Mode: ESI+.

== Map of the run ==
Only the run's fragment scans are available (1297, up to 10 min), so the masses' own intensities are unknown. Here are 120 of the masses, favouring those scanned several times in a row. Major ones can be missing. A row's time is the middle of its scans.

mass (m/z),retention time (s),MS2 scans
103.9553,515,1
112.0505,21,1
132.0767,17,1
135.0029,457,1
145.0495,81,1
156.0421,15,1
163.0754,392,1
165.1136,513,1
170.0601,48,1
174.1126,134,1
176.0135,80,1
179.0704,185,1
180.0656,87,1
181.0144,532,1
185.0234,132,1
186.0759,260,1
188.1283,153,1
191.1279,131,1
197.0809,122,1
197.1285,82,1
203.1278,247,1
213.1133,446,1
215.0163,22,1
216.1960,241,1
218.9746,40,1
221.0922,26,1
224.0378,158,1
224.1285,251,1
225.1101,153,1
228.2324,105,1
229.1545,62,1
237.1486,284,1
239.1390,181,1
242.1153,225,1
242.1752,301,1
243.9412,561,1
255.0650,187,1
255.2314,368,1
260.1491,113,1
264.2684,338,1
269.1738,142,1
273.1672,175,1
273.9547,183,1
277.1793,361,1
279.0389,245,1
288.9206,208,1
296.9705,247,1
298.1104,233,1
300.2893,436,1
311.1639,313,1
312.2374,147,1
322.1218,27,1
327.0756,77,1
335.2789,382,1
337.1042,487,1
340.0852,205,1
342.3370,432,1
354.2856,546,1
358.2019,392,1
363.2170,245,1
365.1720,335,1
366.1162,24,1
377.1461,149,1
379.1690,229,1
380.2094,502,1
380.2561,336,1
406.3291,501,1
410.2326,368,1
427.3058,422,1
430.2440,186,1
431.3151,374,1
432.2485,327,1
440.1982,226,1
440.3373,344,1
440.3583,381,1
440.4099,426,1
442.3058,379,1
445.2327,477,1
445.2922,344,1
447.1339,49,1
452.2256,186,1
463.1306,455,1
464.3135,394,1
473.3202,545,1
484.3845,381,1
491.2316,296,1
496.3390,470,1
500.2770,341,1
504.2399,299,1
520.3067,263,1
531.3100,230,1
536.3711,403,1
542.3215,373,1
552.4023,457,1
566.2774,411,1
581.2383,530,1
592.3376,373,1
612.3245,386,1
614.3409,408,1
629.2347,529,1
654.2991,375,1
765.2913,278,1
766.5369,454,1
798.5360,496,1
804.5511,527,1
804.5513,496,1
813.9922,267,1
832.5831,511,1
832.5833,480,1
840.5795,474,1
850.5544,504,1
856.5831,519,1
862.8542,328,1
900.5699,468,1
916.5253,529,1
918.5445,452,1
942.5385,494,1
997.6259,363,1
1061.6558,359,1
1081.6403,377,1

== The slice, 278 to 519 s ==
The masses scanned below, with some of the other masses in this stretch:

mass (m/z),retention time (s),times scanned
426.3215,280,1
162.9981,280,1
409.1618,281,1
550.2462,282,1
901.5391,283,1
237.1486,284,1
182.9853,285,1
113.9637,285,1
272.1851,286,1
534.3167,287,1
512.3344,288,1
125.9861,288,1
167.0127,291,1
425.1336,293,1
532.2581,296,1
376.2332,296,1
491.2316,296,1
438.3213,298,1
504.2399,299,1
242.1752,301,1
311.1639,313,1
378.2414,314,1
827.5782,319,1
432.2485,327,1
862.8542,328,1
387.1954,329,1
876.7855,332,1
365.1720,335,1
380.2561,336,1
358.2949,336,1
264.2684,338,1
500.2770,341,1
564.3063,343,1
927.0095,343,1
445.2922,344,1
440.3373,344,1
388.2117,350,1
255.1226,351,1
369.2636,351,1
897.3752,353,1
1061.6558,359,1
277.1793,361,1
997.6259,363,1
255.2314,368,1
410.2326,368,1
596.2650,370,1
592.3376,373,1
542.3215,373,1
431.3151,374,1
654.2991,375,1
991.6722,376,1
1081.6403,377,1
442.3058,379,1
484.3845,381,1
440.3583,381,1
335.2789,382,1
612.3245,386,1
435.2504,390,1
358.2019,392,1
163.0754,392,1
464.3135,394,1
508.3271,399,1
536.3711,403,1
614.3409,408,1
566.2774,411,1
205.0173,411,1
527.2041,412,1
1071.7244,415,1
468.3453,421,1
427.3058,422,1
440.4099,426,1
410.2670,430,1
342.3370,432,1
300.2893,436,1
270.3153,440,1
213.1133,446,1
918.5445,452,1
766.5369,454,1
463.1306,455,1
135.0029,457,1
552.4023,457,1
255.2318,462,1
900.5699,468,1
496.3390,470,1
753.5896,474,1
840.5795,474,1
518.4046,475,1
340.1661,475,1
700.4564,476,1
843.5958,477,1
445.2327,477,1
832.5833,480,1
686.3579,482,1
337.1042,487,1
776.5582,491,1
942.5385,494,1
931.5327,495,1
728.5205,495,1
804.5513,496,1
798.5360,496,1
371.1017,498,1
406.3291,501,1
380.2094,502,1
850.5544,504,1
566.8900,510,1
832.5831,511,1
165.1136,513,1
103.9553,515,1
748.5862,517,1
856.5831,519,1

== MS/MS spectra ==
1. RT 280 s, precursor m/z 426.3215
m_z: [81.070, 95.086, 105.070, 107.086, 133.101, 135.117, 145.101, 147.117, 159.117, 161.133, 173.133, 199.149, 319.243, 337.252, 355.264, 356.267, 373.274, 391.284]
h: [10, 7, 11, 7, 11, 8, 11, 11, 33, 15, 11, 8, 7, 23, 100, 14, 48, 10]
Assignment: [M+NH4]+ of C24H40O5, probably Muricholic acid, CC(CCC(=O)O)C1CCC2C3C(O)C(O)C4CC(O)CCC4(C)C3CCC12C. Likely class: Steroids and steroid derivatives.
Structure candidates for C24H40O5 [M+NH4]+, most likely first: Muricholic acid, CC(CCC(=O)O)C1CCC2C3C(O)C(O)C4CC(O)CCC4(C)C3CCC12C 73% | CC(CCC(=O)O)C1CCC2C3C(O)CC4CC(O)CCC4(C)C3C(O)CC12C 5% | something else 22%
Peaks: 391.284 C24H39O4+ (loss of H2O + NH3) | 373.274 C24H37O3+ (loss of 2 H2O + NH3) | 355.264 C24H35O2+ | 337.252 C24H33O+ | 199.149 C15H19+ | 173.133 C13H17+ | 161.133 C12H17+ | 159.117 C12H15+ | 147.117 C11H15+ | 145.101 C11H13+ | 135.117 C10H15+ | 133.101 C10H13+ | 107.086 C8H11+ | 105.070 C8H9+ | 95.086 C7H11+ | 81.070 C6H9+

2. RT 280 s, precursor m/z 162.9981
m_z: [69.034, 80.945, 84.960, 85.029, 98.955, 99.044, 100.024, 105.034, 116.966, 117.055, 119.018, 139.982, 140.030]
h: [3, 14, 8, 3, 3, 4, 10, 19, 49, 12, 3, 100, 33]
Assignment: Reads as inorganic or metal-containing ion. A better scan would help confirm this.

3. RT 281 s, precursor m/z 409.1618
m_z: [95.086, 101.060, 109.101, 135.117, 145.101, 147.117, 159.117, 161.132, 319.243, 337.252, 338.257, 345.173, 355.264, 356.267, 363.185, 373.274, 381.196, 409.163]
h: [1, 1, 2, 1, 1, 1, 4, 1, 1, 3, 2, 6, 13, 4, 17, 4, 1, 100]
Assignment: Best ion formula, uncertain: C22H26NaO6+. This ion alone may not settle the call.

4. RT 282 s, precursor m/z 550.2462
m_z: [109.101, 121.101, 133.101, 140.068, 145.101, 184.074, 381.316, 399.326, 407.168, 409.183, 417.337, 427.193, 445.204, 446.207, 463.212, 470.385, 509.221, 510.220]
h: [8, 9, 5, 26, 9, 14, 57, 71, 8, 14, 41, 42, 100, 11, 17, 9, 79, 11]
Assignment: By mass alone: 145.101 C11H13+, 133.101 C10H13+, 121.101 C9H13+, 109.101 C8H13+.

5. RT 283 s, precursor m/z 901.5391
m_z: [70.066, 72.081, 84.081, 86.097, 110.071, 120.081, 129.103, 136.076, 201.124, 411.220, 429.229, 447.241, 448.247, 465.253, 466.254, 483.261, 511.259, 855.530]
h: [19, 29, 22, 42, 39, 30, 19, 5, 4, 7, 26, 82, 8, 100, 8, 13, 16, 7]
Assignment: By mass alone: 129.103 C6H13N2O+, 120.081 C8H10N+, 110.071 C5H8N3+, 86.097 C5H12N+, 84.081 C5H10N+, 72.081 C4H10N+, 70.066 C4H8N+.

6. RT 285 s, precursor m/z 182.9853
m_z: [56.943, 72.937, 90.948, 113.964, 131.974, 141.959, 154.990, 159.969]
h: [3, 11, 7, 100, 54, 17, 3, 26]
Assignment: Reads as inorganic or metal-containing ion.

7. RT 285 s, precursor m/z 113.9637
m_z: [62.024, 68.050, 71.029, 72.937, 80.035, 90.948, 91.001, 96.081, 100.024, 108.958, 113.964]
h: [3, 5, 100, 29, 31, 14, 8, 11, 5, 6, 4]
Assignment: Probably not a sample metabolite as such: iron adduct ion, FeC2H4NO+. A better scan would help confirm this.

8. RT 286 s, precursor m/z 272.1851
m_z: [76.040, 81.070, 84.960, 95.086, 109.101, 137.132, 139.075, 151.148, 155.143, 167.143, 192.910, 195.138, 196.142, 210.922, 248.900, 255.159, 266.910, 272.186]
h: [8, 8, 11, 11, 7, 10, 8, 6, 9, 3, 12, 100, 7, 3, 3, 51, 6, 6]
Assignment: Composition C14H26NO4+; not identified further.
Peaks: 272.186 precursor | 255.159 C14H23O4+ (loss of NH3) | 195.138 C12H19O2+ (loss of C2H7NO2) | 155.143 C10H19O+ | 151.148 C11H19+ | 139.075 C8H11O2+ | 137.132 C10H17+ | 109.101 C8H13+ | 95.086 C7H11+ | 81.070 C6H9+

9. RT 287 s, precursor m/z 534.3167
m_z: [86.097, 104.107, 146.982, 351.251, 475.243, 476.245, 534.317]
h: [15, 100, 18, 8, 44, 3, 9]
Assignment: Tentatively the lipid LPC 16:0;O (C24H50NO8P, [M+Na]+).
Peaks: 534.317 precursor | 475.243 C21H41NaO8P+ (loss of C3H9N) | 351.251 C19H36NaO4+ | 146.982 C2H5NaO4P+ | 104.107 C5H14NO+ | 86.097 C5H12N+

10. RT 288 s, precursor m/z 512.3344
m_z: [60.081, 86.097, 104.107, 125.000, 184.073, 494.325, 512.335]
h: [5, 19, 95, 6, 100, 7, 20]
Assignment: Appears at about the same time as scan 9, and together they fit one molecule, C24H50NO8P, as [M+Na]+ there and [M+H]+ here. Tentatively the lipid LPC 16:0;O (C24H50NO8P, [M+H]+).
Peaks: 512.335 precursor | 494.325 C24H49NO7P+ (loss of H2O) | 184.073 C5H15NO4P+ | 125.000 C2H6O4P+ | 104.107 C5H14NO+ | 86.097 C5H12N+ | 60.081 C3H10N+

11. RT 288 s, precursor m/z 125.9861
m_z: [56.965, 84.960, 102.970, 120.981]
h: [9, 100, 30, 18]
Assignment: Probably not a sample metabolite as such: calcium adduct ion, CaC3H4NO2+.

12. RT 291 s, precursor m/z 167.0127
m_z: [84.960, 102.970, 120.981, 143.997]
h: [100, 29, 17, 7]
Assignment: Reads as inorganic or metal-containing ion.

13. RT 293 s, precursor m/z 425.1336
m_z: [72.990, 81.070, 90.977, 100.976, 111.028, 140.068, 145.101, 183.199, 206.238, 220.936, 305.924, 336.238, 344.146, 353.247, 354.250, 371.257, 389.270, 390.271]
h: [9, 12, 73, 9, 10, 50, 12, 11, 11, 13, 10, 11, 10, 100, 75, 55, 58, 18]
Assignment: By mass alone: 145.101 C11H13+, 81.070 C6H9+.

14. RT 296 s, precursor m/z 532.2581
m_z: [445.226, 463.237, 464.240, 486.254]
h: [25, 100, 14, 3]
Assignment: Tentative formulas, best first: C25H42NO9S+, score 0.41.

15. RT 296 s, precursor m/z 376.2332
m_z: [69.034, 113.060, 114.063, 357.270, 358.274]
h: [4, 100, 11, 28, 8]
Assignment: Best ion formula, uncertain: C18H34NO7+.
Peaks: 113.060 C6H9O2+

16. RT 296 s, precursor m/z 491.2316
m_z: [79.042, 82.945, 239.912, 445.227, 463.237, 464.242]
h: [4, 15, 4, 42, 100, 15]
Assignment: Neutral losses: CO to 463.237, CH2O2 to 445.227. Tentative formulas, best first: C32H31N2O3+, score 0.22.

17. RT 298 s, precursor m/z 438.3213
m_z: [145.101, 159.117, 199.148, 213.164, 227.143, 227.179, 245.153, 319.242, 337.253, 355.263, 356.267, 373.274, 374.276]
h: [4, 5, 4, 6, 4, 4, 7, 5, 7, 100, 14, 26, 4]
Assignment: Best ion formula, uncertain: C25H44NO5+.
Peaks: 373.274 C24H37O3+ | 355.263 C24H35O2+ | 337.253 C24H33O+ | 319.242 C24H31+ | 213.164 C16H21+ | 199.148 C15H19+ | 159.117 C12H15+ | 145.101 C11H13+

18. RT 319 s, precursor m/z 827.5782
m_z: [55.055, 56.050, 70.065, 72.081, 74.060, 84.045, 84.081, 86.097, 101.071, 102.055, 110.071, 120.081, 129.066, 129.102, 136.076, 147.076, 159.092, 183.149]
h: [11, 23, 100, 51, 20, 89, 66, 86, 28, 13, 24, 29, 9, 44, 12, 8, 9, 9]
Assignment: By mass alone: 159.092 C10H11N2+, 147.076 C5H11N2O3+, 136.076 C8H10NO+, 129.102 C6H13N2O+, 129.066 C5H9N2O2+, 120.081 C8H10N+, 110.071 C5H8N3+, 102.055 C4H8NO2+, 101.071 C4H9N2O+, 86.097 C5H12N+, 84.081 C5H10N+, 84.045 C4H6NO+, 74.060 C3H8NO+, 72.081 C4H10N+, 70.065 C4H8N+, 56.050 C3H6N+, 55.055 C4H7+.

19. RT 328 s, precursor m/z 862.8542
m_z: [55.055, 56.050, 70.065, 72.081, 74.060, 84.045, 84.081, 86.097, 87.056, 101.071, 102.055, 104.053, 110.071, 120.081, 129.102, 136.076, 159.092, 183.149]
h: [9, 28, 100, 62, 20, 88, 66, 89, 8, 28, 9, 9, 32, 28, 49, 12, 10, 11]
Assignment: By mass alone: 159.092 C10H11N2+, 136.076 C8H10NO+, 129.102 C6H13N2O+, 120.081 C8H10N+, 110.071 C5H8N3+, 102.055 C4H8NO2+, 101.071 C4H9N2O+, 87.056 C3H7N2O+, 86.097 C5H12N+, 84.081 C5H10N+, 84.045 C4H6NO+, 74.060 C3H8NO+, 72.081 C4H10N+, 70.065 C4H8N+, 56.050 C3H6N+, 55.055 C4H7+.

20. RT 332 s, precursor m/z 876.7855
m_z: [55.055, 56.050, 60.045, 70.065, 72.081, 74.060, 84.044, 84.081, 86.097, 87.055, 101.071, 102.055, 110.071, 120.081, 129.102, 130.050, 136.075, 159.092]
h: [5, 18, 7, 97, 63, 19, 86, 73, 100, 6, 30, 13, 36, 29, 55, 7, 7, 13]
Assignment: By mass alone: 159.092 C10H11N2+, 136.075 C8H10NO+, 130.050 C5H8NO3+, 129.102 C6H13N2O+, 120.081 C8H10N+, 110.071 C5H8N3+, 102.055 C4H8NO2+, 101.071 C4H9N2O+, 87.055 C3H7N2O+, 86.097 C5H12N+, 84.081 C5H10N+, 84.044 C4H6NO+, 74.060 C3H8NO+, 72.081 C4H10N+, 70.065 C4H8N+, 60.045 C2H6NO+, 56.050 C3H6N+, 55.055 C4H7+.

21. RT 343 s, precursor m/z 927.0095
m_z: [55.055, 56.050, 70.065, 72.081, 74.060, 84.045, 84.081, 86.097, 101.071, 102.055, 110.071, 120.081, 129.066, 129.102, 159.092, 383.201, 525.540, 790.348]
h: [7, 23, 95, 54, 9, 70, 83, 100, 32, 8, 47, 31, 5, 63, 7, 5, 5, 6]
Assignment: By mass alone: 159.092 C10H11N2+, 129.102 C6H13N2O+, 129.066 C5H9N2O2+, 120.081 C8H10N+, 110.071 C5H8N3+, 102.055 C4H8NO2+, 101.071 C4H9N2O+, 86.097 C5H12N+, 84.081 C5H10N+, 84.045 C4H6NO+, 74.060 C3H8NO+, 72.081 C4H10N+, 70.065 C4H8N+, 56.050 C3H6N+, 55.055 C4H7+.

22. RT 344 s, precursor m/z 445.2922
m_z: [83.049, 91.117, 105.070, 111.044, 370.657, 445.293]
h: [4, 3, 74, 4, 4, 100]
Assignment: Tentatively Cholic Acid, Methyl Ester, COC(=O)CCC(C)C1CCC2C3C(O)CC4CC(O)CCC4(C)C3CC(O)C12C or a related isomer (C25H42O5, [M+Na]+). Likely class: Steroids and steroid derivatives. This ion alone may not settle the call.
Peaks: 445.293 precursor | 111.044 C6H7O2+ | 105.070 C8H9+ | 83.049 C5H7O+

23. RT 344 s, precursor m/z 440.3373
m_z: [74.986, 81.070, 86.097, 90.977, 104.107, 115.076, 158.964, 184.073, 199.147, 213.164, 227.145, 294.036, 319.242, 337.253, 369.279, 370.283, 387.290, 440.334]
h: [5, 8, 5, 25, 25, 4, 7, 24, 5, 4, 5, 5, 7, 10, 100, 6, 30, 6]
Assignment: Elutes with scan 22, and the two masses fit one molecule, C25H42O5, as [M+Na]+ there and [M+NH4]+ here. So this ion is probably C25H46NO5+.
Peaks: 440.334 precursor | 387.290 C25H39O3+ (loss of 2 H2O + NH3) | 369.279 C25H37O2+ | 337.253 C24H33O+ | 213.164 C16H21+ | 115.076 C6H11O2+ | 81.070 C6H9+

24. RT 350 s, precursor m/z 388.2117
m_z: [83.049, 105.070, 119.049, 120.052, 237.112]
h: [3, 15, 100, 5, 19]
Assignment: Best ion formula, uncertain: C22H30NO5+.
Peaks: 237.112 C13H17O4+ | 119.049 C8H7O+ | 105.070 C8H9+

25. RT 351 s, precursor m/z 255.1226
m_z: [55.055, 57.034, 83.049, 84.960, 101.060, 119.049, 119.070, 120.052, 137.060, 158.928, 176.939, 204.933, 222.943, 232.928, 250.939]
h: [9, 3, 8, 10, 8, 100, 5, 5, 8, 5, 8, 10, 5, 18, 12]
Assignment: Ion C13H19O5+, likely [M+H]+ of C13H18O5; structure open. Likely class: Benzene and substituted derivatives.
Structure candidates for C13H18O5 [M+H]+, most likely first: [3-hydroxy-2,2-bis(hydroxymethyl)propyl] 4-methylbenzoate, Cc1ccc(C(=O)OCC(CO)(CO)CO)cc1 38% | something else 62%
Peaks: 137.060 C8H9O2+ | 119.070 C5H11O3+ | 119.049 C8H7O+ | 101.060 C5H9O2+ | 83.049 C5H7O+ | 55.055 C4H7+

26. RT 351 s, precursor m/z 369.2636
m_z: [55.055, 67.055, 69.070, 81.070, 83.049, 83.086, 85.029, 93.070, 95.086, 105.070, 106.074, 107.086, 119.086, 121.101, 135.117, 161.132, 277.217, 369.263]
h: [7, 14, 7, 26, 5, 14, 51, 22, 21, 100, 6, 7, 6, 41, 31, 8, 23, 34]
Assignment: Composition C21H37O5+; not identified further.
Peaks: 369.263 precursor | 277.217 C18H29O2+ (loss of C3H8O3) | 161.132 C12H17+ | 135.117 C10H15+ | 121.101 C9H13+ | 119.086 C9H11+ | 107.086 C8H11+ | 105.070 C8H9+ | 95.086 C7H11+ | 93.070 C7H9+ | 85.029 C4H5O2+ | 83.086 C6H11+ | 83.049 C5H7O+ | 81.070 C6H9+ | 69.070 C5H9+ | 67.055 C5H7+ | 55.055 C4H7+

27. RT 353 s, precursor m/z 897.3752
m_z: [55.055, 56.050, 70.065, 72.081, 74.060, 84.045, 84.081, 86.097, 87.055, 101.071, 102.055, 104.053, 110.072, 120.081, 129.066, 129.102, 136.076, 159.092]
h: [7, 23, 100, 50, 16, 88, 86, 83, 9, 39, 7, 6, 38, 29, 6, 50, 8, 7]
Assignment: By mass alone: 159.092 C10H11N2+, 136.076 C8H10NO+, 129.102 C6H13N2O+, 129.066 C5H9N2O2+, 120.081 C8H10N+, 110.072 C5H8N3+, 102.055 C4H8NO2+, 101.071 C4H9N2O+, 87.055 C3H7N2O+, 86.097 C5H12N+, 84.081 C5H10N+, 84.045 C4H6NO+, 74.060 C3H8NO+, 72.081 C4H10N+, 70.065 C4H8N+, 56.050 C3H6N+, 55.055 C4H7+.

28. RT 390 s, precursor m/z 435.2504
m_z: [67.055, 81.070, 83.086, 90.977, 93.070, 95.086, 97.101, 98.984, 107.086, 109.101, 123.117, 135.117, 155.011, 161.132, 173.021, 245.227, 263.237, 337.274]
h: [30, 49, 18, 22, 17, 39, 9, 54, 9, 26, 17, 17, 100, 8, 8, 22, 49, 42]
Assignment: Ion C21H40O7P+, likely [M+H]+ of C21H39O7P; structure open. Likely class: Glycerophospholipids.
Peaks: 337.274 C21H37O3+ (loss of H3PO4) | 263.237 C18H31O+ | 245.227 C18H29+ | 173.021 C3H10O6P+ | 161.132 C12H17+ | 155.011 C3H8O5P+ | 135.117 C10H15+ | 123.117 C9H15+ | 109.101 C8H13+ | 107.086 C8H11+ | 98.984 H4O4P+ | 97.101 C7H13+ | 95.086 C7H11+ | 93.070 C7H9+ | 83.086 C6H11+ | 81.070 C6H9+ | 67.055 C5H7+

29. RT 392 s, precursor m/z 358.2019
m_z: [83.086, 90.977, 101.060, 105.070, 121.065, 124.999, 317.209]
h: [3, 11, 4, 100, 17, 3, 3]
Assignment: Ion C21H28NO4+, likely [M+NH4]+ of C21H24O4; structure open.
Structure candidates for C21H24O4 [M+NH4]+, most likely first: 3,9-bis(4-methylphenyl)-2,4,8,10-tetraoxaspiro[5.5]undecane, Cc1ccc(C2OCC3(CO2)COC(c2ccc(C)cc2)OC3)cc1 26% | Cc1ccc(C2OC(C)C3OC(c4ccc(C)cc4)OCC3O2)cc1 10% | 3,9-bis(2-methylphenyl)-2,4,8,10-tetraoxaspiro[5.5]undecane, Cc1ccccc1C1OCC2(CO1)COC(c1ccccc1C)OC2 8% | 3,9-bis(3-methylphenyl)-2,4,8,10-tetraoxaspiro[5.5]undecane, Cc1cccc(C2OCC3(CO2)COC(c2cccc(C)c2)OC3)c1 8% | something else 48%
Peaks: 121.065 C8H9O+ | 105.070 C8H9+

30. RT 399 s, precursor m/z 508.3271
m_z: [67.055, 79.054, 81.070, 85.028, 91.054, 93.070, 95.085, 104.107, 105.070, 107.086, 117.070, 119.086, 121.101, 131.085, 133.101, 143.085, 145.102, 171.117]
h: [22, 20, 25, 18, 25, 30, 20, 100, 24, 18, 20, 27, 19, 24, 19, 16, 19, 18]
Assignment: Best ion formula, uncertain: C28H46NO7+.
Peaks: 171.117 C13H15+ | 145.102 C11H13+ | 143.085 C11H11+ | 133.101 C10H13+ | 131.085 C10H11+ | 121.101 C9H13+ | 119.086 C9H11+ | 117.070 C9H9+ | 107.086 C8H11+ | 105.070 C8H9+ | 104.107 C5H14NO+ | 95.085 C7H11+ | 93.070 C7H9+ | 91.054 C7H7+ | 85.028 C4H5O2+ | 81.070 C6H9+ | 79.054 C6H7+ | 67.055 C5H7+

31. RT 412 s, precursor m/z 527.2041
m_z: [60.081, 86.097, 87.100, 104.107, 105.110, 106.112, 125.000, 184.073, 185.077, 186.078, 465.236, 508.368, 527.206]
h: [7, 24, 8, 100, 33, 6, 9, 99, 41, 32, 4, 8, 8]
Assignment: By mass alone: 104.107 C5H14NO+, 86.097 C5H12N+, 60.081 C3H10N+.

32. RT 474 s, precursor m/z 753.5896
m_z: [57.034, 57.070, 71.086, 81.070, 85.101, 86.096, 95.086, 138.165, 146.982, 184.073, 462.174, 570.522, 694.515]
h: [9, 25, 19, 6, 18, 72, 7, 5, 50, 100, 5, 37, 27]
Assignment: Composition C41H83N2NaO6P+; not identified further. Likely class: Sphingolipids.
Peaks: 694.515 C38H74NNaO6P+ (loss of C3H9N) | 570.522 C36H69NNaO2+ | 146.982 C2H5NaO4P+ | 95.086 C7H11+ | 86.096 C5H12N+ | 85.101 C6H13+ | 81.070 C6H9+ | 71.086 C5H11+ | 57.070 C4H9+ | 57.034 C3H5O+

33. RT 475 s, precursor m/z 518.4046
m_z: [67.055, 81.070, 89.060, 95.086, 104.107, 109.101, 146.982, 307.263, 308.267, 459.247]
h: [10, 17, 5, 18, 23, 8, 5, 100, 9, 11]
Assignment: Composition C28H56NO7+; not identified further. Much of the strong signal is not assigned to this ion.

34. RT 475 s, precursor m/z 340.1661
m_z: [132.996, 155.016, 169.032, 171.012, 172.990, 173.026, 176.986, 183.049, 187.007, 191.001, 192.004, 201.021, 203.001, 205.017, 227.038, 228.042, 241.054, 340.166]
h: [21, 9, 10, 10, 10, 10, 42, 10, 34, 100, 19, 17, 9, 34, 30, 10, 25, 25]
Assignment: Unassigned.

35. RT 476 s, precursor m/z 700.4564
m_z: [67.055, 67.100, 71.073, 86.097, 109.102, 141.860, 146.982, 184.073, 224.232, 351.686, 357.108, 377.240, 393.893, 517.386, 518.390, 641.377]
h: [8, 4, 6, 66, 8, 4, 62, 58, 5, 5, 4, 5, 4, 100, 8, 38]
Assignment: Tentatively the lipid PC 27:1;O (C35H68NO9P, [M+Na]+).
Peaks: 641.377 C32H59NaO9P+ (loss of C3H9N) | 517.386 C30H54NaO5+ | 357.108 C14H23NaO7P+ | 146.982 C2H5NaO4P+ | 109.102 C8H13+ | 86.097 C5H12N+ | 67.055 C5H7+

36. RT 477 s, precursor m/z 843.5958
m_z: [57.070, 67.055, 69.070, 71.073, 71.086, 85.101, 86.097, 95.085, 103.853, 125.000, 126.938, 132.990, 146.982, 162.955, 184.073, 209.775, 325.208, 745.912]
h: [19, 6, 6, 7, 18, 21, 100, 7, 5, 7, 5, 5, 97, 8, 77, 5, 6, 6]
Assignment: By mass alone: 95.085 C7H11+, 86.097 C5H12N+, 85.101 C6H13+, 71.086 C5H11+, 69.070 C5H9+, 57.070 C4H9+.

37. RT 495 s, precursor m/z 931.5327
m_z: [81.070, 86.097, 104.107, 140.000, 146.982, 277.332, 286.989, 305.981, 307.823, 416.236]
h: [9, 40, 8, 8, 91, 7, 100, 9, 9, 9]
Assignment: By mass alone: 104.107 C5H14NO+, 86.097 C5H12N+, 81.070 C6H9+.

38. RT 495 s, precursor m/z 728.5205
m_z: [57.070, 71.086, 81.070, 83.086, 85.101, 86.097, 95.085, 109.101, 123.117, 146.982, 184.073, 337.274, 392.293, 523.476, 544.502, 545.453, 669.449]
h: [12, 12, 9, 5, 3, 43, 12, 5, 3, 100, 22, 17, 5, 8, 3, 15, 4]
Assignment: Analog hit: PC 34:1 | [M+Na]+ | delta -54.0470 | -C4H6. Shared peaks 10, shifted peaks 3. So [M+Na]+ of C38H76NO8P. Treat the relationship as a lead only.
Peaks: 669.449 C35H67NaO8P+ (loss of C3H9N) | 545.453 C33H62NaO4+ | 146.982 C2H5NaO4P+ | 123.117 C9H15+ | 109.101 C8H13+ | 95.085 C7H11+ | 86.097 C5H12N+ | 83.086 C6H11+ | 81.070 C6H9+ | 71.086 C5H11+ | 57.070 C4H9+

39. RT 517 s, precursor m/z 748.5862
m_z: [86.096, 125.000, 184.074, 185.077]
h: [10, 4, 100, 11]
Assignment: Lipid: PC 33:0 (C41H82NO8P, [M+H]+).
Peaks: 184.074 C5H15NO4P+ | 86.096 C5H12N+

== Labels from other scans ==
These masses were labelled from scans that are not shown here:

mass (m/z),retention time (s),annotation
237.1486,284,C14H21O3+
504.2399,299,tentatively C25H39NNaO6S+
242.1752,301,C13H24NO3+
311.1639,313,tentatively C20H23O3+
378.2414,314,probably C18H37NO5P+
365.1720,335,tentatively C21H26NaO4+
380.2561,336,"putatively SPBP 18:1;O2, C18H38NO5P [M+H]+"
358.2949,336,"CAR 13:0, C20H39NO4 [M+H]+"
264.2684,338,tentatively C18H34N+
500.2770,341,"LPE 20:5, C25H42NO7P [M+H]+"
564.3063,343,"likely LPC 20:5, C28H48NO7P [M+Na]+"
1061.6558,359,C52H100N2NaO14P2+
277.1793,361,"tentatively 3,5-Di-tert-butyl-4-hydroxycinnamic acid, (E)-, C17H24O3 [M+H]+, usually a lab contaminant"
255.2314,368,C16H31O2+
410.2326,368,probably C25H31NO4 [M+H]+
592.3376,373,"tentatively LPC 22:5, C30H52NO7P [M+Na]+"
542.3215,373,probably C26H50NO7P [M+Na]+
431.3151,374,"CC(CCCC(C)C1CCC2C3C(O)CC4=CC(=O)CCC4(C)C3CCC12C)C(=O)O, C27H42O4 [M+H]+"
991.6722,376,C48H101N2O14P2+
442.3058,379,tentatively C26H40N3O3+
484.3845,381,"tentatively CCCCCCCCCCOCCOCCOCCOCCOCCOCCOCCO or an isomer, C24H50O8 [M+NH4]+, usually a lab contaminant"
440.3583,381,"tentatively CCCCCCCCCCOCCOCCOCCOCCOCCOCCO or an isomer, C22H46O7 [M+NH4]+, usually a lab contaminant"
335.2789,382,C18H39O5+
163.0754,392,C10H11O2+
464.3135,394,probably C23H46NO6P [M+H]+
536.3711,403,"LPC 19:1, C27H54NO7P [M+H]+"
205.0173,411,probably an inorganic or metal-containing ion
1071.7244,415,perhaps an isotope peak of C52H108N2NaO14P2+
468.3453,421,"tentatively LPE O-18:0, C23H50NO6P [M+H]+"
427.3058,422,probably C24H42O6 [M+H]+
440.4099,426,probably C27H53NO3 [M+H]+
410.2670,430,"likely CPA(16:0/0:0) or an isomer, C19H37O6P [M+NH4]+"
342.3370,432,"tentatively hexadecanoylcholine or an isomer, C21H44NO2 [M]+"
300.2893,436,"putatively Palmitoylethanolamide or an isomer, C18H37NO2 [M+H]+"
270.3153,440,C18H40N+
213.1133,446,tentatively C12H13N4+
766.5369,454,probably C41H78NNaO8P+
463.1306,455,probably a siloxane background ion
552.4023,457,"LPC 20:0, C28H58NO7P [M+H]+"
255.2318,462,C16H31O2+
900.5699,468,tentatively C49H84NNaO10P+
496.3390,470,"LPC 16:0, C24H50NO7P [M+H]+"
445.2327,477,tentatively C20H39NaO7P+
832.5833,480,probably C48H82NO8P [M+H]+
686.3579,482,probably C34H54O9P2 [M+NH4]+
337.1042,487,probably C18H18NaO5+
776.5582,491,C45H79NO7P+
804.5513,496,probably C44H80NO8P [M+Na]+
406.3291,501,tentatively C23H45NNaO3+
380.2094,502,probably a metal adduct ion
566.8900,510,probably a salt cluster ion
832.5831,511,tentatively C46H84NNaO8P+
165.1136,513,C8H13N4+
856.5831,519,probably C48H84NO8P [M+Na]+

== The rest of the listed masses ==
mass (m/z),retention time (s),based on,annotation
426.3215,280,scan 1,"likely Muricholic acid, C24H40O5 [M+NH4]+"
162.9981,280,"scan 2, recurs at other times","probably an inorganic or metal-containing ion (perhaps background, or a peak's tail)"
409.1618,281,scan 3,tentatively C22H26NaO6+
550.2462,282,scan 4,unassigned
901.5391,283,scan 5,unassigned
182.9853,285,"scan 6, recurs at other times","probably an inorganic or metal-containing ion (perhaps background, or a peak's tail)"
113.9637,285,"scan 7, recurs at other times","probably an iron adduct ion (perhaps background, or a peak's tail)"
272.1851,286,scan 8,C14H26NO4+
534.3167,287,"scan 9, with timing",probably [M+Na]+ of the molecule that gives 512.3344 (tentatively LPC 16:0;O)
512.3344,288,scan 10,"tentatively LPC 16:0;O, C24H50NO8P [M+H]+"
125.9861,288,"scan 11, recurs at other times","probably a calcium adduct ion (perhaps background, or a peak's tail)"
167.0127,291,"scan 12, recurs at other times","probably an inorganic or metal-containing ion (perhaps background, or a peak's tail)"
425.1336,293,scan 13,unassigned
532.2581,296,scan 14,unassigned
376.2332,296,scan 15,tentatively C18H34NO7+
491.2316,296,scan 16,unassigned
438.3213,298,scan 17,tentatively C25H44NO5+
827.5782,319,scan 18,unassigned
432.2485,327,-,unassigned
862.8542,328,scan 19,unassigned
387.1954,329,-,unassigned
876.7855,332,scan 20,unassigned
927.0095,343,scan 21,unassigned
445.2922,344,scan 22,"tentatively Cholic Acid, Methyl Ester or an isomer, C25H42O5 [M+Na]+"
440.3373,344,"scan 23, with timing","probably [M+NH4]+ of the molecule that gives 445.2922 (tentatively Cholic Acid, Methyl Ester or an isomer)"
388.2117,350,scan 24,tentatively C22H30NO5+
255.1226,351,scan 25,probably C13H18O5 [M+H]+
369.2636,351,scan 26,C21H37O5+
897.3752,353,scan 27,unassigned
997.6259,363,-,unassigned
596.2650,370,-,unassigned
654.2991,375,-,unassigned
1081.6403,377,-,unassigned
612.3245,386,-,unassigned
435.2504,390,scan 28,probably C21H39O7P [M+H]+
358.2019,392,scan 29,probably C21H24O4 [M+NH4]+
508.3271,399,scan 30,tentatively C28H46NO7+
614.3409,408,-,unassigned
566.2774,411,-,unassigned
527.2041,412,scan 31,unassigned
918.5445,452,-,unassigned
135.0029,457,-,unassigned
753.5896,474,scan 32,C41H83N2NaO6P+
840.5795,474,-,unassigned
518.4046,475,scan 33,probably C28H56NO7+ (the spectrum may be mixed)
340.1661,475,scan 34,unassigned
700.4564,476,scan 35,"tentatively PC 27:1;O, C35H68NO9P [M+Na]+"
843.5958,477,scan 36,unassigned
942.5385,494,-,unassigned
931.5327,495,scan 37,unassigned
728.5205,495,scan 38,probably C38H76NO8P [M+Na]+
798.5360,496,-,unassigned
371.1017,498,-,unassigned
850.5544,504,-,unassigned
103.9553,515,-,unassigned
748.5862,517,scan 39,"PC 33:0, C41H82NO8P [M+H]+"

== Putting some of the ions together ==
- At 288 s, 2 masses probably come from one molecule, tentatively LPC 16:0;O (C24H50NO8P): 512.3344 [M+H]+ and 534.3167 [M+Na]+.
- At 344 s, 2 masses probably come from one molecule, tentatively Cholic Acid, Methyl Ester or an isomer (C25H42O5): 445.2922 [M+Na]+ and 440.3373 [M+NH4]+.